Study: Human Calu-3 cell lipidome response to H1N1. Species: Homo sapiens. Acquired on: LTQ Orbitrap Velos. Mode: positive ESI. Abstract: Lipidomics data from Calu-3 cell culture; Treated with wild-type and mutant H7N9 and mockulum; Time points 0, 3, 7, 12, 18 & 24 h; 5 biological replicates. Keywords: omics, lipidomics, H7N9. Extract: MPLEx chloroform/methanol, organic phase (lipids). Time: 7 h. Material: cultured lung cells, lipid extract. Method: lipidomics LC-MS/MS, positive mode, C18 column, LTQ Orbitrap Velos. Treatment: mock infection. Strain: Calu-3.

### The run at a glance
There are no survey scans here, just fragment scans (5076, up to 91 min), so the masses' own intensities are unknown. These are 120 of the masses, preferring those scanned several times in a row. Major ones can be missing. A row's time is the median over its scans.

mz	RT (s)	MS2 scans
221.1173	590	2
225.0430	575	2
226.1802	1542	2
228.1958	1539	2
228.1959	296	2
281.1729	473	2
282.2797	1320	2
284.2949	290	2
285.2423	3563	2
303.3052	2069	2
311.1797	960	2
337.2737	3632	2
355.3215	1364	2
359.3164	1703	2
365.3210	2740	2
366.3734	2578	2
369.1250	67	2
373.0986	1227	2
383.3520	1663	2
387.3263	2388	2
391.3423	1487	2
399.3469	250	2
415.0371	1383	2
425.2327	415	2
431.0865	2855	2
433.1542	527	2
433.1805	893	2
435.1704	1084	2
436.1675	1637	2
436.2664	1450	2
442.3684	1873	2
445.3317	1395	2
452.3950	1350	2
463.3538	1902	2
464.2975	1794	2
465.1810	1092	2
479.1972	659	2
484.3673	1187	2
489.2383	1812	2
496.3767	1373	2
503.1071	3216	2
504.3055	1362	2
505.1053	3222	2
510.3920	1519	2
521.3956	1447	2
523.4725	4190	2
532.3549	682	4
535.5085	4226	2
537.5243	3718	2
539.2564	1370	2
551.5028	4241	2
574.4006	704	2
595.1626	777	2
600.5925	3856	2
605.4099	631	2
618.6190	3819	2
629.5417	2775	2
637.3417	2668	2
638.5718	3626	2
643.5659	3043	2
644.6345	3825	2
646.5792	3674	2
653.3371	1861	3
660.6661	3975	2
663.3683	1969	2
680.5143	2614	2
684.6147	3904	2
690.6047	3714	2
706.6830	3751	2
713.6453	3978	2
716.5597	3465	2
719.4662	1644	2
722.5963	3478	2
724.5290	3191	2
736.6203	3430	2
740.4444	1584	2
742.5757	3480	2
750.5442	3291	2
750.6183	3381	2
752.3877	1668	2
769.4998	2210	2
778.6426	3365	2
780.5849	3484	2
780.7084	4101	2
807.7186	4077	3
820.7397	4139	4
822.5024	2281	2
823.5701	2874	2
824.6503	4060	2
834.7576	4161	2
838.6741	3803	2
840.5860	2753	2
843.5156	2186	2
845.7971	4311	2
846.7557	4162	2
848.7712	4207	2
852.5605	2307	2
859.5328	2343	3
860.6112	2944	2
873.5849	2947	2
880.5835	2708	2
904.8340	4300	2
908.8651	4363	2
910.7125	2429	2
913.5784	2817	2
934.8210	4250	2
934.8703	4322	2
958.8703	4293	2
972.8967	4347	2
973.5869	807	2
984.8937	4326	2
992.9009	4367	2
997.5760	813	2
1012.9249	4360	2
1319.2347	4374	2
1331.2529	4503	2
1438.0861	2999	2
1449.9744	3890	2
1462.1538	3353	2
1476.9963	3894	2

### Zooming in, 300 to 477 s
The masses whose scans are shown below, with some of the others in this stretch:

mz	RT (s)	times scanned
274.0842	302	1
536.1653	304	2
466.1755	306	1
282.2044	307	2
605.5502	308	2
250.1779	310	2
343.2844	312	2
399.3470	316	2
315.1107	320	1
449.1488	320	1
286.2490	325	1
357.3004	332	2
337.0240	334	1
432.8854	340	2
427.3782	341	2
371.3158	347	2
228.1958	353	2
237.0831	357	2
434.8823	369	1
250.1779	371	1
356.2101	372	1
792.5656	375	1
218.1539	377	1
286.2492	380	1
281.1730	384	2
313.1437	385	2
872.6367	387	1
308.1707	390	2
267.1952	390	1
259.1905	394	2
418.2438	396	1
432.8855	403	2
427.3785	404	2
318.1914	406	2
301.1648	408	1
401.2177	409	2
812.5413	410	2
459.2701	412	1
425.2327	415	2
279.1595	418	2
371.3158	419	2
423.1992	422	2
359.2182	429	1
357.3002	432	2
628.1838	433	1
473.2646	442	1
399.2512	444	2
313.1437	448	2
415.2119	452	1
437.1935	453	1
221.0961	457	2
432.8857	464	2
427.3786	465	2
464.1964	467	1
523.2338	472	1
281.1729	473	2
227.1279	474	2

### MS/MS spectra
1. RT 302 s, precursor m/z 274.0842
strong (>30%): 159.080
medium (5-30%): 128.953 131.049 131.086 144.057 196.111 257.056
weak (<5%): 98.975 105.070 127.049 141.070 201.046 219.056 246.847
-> Best ion formula, uncertain: C11H17NO5P+.
Assigned peaks: 105.070 C8H9+; 131.049 C9H7O+; 131.086 C10H11+; 141.070 C11H9+; 257.056 C11H14O5P+ loss of NH3

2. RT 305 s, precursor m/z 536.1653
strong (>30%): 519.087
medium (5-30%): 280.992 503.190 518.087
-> Reads as siloxane background ion. This scan alone may not settle the call.

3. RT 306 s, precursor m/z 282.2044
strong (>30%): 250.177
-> Neutral losses: CH4O to 250.177. Formula candidates: C14H29NNaO3+, score 0.15. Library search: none.

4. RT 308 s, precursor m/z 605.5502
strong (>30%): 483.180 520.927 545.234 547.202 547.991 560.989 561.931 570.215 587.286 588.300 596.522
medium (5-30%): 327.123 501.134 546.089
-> The ion is C39H73O4+. This scan alone may not settle the call. Some main peaks are unassigned, so the spectrum may be mixed.

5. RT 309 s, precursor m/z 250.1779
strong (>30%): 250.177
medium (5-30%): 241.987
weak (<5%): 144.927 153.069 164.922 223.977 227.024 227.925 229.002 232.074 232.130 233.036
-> The ion is C13H25NNaO2+. This ion alone may not settle the call.

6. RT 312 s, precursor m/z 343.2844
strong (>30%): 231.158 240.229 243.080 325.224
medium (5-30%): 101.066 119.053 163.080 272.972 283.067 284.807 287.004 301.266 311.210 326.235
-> Best ion formula, uncertain: C20H39O4+. Some main peaks are unassigned, so the spectrum may be mixed.

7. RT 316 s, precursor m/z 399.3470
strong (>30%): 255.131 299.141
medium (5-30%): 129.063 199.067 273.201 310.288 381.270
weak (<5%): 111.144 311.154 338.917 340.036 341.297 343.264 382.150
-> The ion is C24H47O4+. This scan alone may not settle the call. Some main peaks are unassigned, so the spectrum may be mixed.

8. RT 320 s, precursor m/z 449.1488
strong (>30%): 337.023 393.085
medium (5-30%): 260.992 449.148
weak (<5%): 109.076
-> Best ion formula, uncertain: C19H31O8P2+. This scan alone may not settle the call.
Ranked candidates for C19H30O8P2 [M+H]+: CC(C)(C)c1ccc(OP2(=O)OCC3(COP(=O)(O)OC3)CO2)c(C(C)(C)C)c1, p=0.32; something else, p=0.68
Assigned peaks: 260.992 C5H11O8P2+; 337.023 C11H15O8P2+; 393.085 C15H23O8P2+ loss of C4H8; 449.148 C19H31O8P2+ (precursor)

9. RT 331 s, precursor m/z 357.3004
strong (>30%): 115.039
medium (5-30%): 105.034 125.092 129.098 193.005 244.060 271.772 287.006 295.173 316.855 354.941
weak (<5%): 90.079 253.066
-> Best ion formula, uncertain: C21H41O4+. This scan alone may not settle the call.
Assigned peaks: 105.034 C7H5O+; 115.039 C5H7O3+

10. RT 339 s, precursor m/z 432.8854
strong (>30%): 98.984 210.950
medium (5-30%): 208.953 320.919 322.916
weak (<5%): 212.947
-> Reads as inorganic or metal-containing ion.

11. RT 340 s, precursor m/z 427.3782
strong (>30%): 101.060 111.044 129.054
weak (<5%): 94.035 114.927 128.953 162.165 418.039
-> C26H51O4+; most likely C26H50O4 as [M+H]+. No structure assigned. Class: Fatty Acyls.
Ranked candidates for C26H50O4 [M+H]+: bis(8-methylnonyl) hexanedioate, CC(C)CCCCCCCOC(=O)CCCCC(=O)OCCCCCCCC(C)C, p=0.21; didecyl hexanedioate, CCCCCCCCCCOC(=O)CCCCC(=O)OCCCCCCCCCC, p=0.08; bis(5-methyl-2-propan-2-ylhexyl) hexanedioate, CC(C)CCC(COC(=O)CCCCC(=O)OCC(CCC(C)C)C(C)C)C(C)C, p=0.03; something else, p=0.68
Assigned peaks: 101.060 C5H9O2+; 111.044 C6H7O2+; 129.054 C6H9O3+

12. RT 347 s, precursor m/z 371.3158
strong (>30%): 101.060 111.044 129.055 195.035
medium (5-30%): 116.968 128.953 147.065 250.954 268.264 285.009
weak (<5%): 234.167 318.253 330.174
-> Tentatively Di(2-ethylhexyl) adipate, CCCCC(CC)COC(=O)CCCCC(=O)OCC(CC)CCCC or a related isomer (C22H42O4, [M+H]+). Class: Fatty Acyls.
Ranked candidates for C22H42O4 [M+H]+: Di(2-ethylhexyl) adipate, CCCCC(CC)COC(=O)CCCCC(=O)OCC(CC)CCCC, p=0.38; Dioctyl adipate, CCCCCCCCOC(=O)CCCCC(=O)OCCCCCCCC, p=0.05; something else, p=0.57
Assigned peaks: 101.060 C5H9O2+; 111.044 C6H7O2+; 129.055 C6H9O3+; 147.065 C6H11O4+

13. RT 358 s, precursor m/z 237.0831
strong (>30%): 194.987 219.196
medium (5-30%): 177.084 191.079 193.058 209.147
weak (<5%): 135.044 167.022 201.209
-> Reads as inorganic or metal-containing ion. This scan alone may not settle the call.

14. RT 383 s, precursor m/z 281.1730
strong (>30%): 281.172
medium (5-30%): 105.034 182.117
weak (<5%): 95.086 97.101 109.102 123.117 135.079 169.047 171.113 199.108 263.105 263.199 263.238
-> Best ion formula, uncertain: C14H26NaO4+. This spectrum alone may not be enough to confirm it.

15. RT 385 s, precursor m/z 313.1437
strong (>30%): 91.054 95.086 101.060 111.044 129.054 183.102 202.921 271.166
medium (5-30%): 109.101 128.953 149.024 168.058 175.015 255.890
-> C19H21O4+; most likely C19H20O4 as [M+H]+. No structure assigned. This scan alone may not settle the call.
Assigned peaks: 91.054 C7H7+; 95.086 C7H11+; 101.060 C5H9O2+; 109.101 C8H13+; 111.044 C6H7O2+; 129.054 C6H9O3+; 149.024 C8H5O3+; 168.058 C12H8O+•; 183.102 C10H15O3+

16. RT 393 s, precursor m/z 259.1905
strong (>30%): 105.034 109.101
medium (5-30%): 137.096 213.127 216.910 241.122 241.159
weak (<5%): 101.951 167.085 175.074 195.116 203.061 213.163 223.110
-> Small ions: 109.101 C8H13+. Formula candidates: C14H27O4+, score 0.39. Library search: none.

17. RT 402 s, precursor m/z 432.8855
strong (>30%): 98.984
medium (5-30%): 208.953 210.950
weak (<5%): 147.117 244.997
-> Reads as inorganic or metal-containing ion.

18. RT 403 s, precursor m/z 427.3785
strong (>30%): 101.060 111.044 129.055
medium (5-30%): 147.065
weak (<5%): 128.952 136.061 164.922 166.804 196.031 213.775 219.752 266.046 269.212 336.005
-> C26H51O4+; most likely C26H50O4 as [M+H]+. No structure assigned. Class: Fatty Acyls.
Ranked candidates for C26H50O4 [M+H]+: bis(8-methylnonyl) hexanedioate, CC(C)CCCCCCCOC(=O)CCCCC(=O)OCCCCCCCC(C)C, p=0.21; didecyl hexanedioate, CCCCCCCCCCOC(=O)CCCCC(=O)OCCCCCCCCCC, p=0.08; bis(5-methyl-2-propan-2-ylhexyl) hexanedioate, CC(C)CCC(COC(=O)CCCCC(=O)OCC(CCC(C)C)C(C)C)C(C)C, p=0.03; something else, p=0.68
Assigned peaks: 101.060 C5H9O2+; 111.044 C6H7O2+; 129.055 C6H9O3+; 147.065 C6H11O4+; 269.212 C16H29O3+

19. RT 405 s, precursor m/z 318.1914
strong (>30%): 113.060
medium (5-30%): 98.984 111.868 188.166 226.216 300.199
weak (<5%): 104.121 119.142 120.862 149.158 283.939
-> Best ion formula, uncertain: C15H28NO6+.
Assigned peaks: 113.060 C6H9O2+

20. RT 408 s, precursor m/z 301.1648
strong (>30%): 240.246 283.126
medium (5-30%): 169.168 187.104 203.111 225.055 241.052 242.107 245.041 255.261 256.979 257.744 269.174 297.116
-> Best ion formula, uncertain: C15H25O6+. This ion alone may not settle the call. Some main peaks are unassigned, so the spectrum may be mixed.

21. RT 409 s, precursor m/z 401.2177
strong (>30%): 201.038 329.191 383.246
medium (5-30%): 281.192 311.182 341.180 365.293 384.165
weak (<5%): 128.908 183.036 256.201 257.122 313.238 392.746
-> The ion is C20H33O8+. This scan alone may not settle the call. Some main peaks are unassigned, so the spectrum may be mixed.

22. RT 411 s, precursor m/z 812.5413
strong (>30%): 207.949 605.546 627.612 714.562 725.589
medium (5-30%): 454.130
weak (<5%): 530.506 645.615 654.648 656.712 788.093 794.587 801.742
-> Best ion formula, uncertain: C42H80NNaO10P+.

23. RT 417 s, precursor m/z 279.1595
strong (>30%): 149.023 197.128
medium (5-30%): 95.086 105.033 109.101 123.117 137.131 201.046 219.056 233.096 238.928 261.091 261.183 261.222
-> C16H23O4+; most likely C16H22O4 as [M+H]+. No structure assigned. Class: Benzene and substituted derivatives.
Assigned peaks: 95.086 C7H11+; 105.033 C7H5O+; 109.101 C8H13+; 123.117 C9H15+; 149.023 C8H5O3+

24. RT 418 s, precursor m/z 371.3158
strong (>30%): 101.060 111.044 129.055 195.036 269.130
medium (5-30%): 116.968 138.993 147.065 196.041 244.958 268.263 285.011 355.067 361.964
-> Tentatively Di(2-ethylhexyl) adipate, CCCCC(CC)COC(=O)CCCCC(=O)OCC(CC)CCCC or a related isomer (C22H42O4, [M+H]+). Class: Fatty Acyls.
Ranked candidates for C22H42O4 [M+H]+: Di(2-ethylhexyl) adipate, CCCCC(CC)COC(=O)CCCCC(=O)OCC(CC)CCCC, p=0.38; Dioctyl adipate, CCCCCCCCOC(=O)CCCCC(=O)OCCCCCCCC, p=0.05; something else, p=0.57
Assigned peaks: 101.060 C5H9O2+; 111.044 C6H7O2+; 129.055 C6H9O3+; 147.065 C6H11O4+

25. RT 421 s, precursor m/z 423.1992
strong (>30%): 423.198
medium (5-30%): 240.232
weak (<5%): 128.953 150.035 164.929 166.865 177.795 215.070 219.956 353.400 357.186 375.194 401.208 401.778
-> Best ion formula, uncertain: C20H32NaO8+. This ion alone may not settle the call.

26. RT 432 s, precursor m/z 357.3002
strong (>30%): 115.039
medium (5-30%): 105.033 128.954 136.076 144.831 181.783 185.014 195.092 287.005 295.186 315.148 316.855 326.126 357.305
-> Best ion formula, uncertain: C21H41O4+. This scan alone may not settle the call.
Assigned peaks: 105.033 C7H5O+; 115.039 C5H7O3+

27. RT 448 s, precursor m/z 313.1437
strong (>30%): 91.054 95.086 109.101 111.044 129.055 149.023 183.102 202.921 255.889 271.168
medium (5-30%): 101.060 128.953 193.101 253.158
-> C19H21O4+; most likely C19H20O4 as [M+H]+. No structure assigned.
Assigned peaks: 91.054 C7H7+; 95.086 C7H11+; 101.060 C5H9O2+; 109.101 C8H13+; 111.044 C6H7O2+; 129.055 C6H9O3+; 149.023 C8H5O3+; 183.102 C10H15O3+; 193.101 C15H13+

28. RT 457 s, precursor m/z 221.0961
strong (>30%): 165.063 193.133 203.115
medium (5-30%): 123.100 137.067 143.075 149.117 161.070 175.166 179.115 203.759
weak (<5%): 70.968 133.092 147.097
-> The ion is C16H13O+. This scan alone may not settle the call. Some main peaks are unassigned, so the spectrum may be mixed.

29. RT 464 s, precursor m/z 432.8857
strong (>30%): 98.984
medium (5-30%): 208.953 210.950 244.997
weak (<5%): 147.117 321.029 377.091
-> Reads as inorganic or metal-containing ion.

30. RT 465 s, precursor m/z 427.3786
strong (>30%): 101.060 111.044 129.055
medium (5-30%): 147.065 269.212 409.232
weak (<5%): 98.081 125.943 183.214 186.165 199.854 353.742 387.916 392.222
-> C26H51O4+; most likely C26H50O4 as [M+H]+. No structure assigned. Class: Fatty Acyls.
Ranked candidates for C26H50O4 [M+H]+: bis(8-methylnonyl) hexanedioate, CC(C)CCCCCCCOC(=O)CCCCC(=O)OCCCCCCCC(C)C, p=0.21; didecyl hexanedioate, CCCCCCCCCCOC(=O)CCCCC(=O)OCCCCCCCCCC, p=0.08; bis(5-methyl-2-propan-2-ylhexyl) hexanedioate, CC(C)CCC(COC(=O)CCCCC(=O)OCC(CCC(C)C)C(C)C)C(C)C, p=0.03; something else, p=0.68
Assigned peaks: 101.060 C5H9O2+; 111.044 C6H7O2+; 129.055 C6H9O3+; 147.065 C6H11O4+; 269.212 C16H29O3+

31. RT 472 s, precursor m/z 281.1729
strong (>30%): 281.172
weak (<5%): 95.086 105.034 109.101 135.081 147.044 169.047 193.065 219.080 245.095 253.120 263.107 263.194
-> Best ion formula, uncertain: C14H26NaO4+. This spectrum alone may not be enough to confirm it.

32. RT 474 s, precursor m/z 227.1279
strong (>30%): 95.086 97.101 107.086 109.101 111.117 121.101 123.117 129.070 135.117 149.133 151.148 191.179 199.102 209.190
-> C12H19O4+; most likely C12H18O4 as [M+H]+. No structure assigned.
Assigned peaks: 95.086 C7H11+; 97.101 C7H13+; 107.086 C8H11+; 109.101 C8H13+; 111.117 C8H15+; 121.101 C9H13+; 123.117 C9H15+; 129.070 C10H9+; 135.117 C10H15+ loss of C2H4O4; 149.133 C11H17+ loss of CH2O4

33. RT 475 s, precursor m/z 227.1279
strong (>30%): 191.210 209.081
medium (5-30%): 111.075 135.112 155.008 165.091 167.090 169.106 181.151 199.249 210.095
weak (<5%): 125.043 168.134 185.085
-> Best ion formula, uncertain: C12H19O4+. This scan alone may not settle the call. Some main peaks are unassigned, so the spectrum may be mixed.

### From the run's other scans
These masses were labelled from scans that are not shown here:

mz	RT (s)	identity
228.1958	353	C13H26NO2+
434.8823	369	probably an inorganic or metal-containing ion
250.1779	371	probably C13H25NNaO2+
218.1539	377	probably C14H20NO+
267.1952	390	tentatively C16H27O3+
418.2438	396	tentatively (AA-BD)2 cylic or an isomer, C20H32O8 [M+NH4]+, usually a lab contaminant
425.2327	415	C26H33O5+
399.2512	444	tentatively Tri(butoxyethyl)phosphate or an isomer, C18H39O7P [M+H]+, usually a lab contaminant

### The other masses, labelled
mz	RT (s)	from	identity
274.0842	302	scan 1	tentatively C11H17NO5P+
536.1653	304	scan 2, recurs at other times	probably a siloxane background ion (perhaps background, or a peak's tail)
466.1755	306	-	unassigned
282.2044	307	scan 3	unassigned
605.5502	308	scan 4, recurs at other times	probably C39H73O4+ (the spectrum may be mixed) (perhaps background, or a peak's tail)
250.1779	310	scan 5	probably C13H25NNaO2+
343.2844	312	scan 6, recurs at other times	tentatively C20H39O4+ (the spectrum may be mixed) (perhaps background, or a peak's tail)
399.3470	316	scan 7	probably C24H47O4+ (the spectrum may be mixed)
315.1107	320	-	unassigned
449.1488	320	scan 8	tentatively C19H31O8P2+
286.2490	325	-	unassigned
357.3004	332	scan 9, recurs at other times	tentatively C21H41O4+ (perhaps background, or a peak's tail)
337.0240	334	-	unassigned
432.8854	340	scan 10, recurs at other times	probably an inorganic or metal-containing ion (perhaps background, or a peak's tail)
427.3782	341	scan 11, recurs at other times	probably C26H50O4 [M+H]+ (perhaps background, or a peak's tail)
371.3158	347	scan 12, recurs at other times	tentatively Di(2-ethylhexyl) adipate or an isomer, C22H42O4 [M+H]+, usually a lab contaminant (perhaps background, or a peak's tail)
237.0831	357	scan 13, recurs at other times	probably an inorganic or metal-containing ion (perhaps background, or a peak's tail)
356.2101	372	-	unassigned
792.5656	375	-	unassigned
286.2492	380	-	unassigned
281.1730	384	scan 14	tentatively C14H26NaO4+
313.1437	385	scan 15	probably C19H20O4 [M+H]+
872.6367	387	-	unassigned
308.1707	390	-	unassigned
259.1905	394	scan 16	unassigned
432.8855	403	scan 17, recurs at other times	probably an inorganic or metal-containing ion (perhaps background, or a peak's tail)
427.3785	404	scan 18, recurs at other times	probably C26H50O4 [M+H]+ (perhaps background, or a peak's tail)
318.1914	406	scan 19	tentatively C15H28NO6+
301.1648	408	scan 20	tentatively C15H25O6+ (the spectrum may be mixed)
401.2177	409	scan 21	probably C20H33O8+ (the spectrum may be mixed)
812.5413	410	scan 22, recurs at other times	tentatively C42H80NNaO10P+ (perhaps background, or a peak's tail)
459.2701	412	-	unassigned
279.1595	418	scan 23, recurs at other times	probably C16H22O4 [M+H]+ (perhaps background, or a peak's tail)
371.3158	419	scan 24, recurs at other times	tentatively Di(2-ethylhexyl) adipate or an isomer, C22H42O4 [M+H]+, usually a lab contaminant (perhaps background, or a peak's tail)
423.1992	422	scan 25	tentatively C20H32NaO8+
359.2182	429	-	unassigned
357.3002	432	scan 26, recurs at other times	tentatively C21H41O4+ (perhaps background, or a peak's tail)
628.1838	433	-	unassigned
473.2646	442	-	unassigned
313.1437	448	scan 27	probably C19H20O4 [M+H]+
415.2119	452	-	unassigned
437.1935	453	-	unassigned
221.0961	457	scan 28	probably C16H13O+ (the spectrum may be mixed)
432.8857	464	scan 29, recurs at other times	probably an inorganic or metal-containing ion (perhaps background, or a peak's tail)
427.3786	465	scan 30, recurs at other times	probably C26H50O4 [M+H]+ (perhaps background, or a peak's tail)
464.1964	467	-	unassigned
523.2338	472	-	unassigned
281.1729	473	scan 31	tentatively C14H26NaO4+
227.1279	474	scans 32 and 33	probably C12H18O4 [M+H]+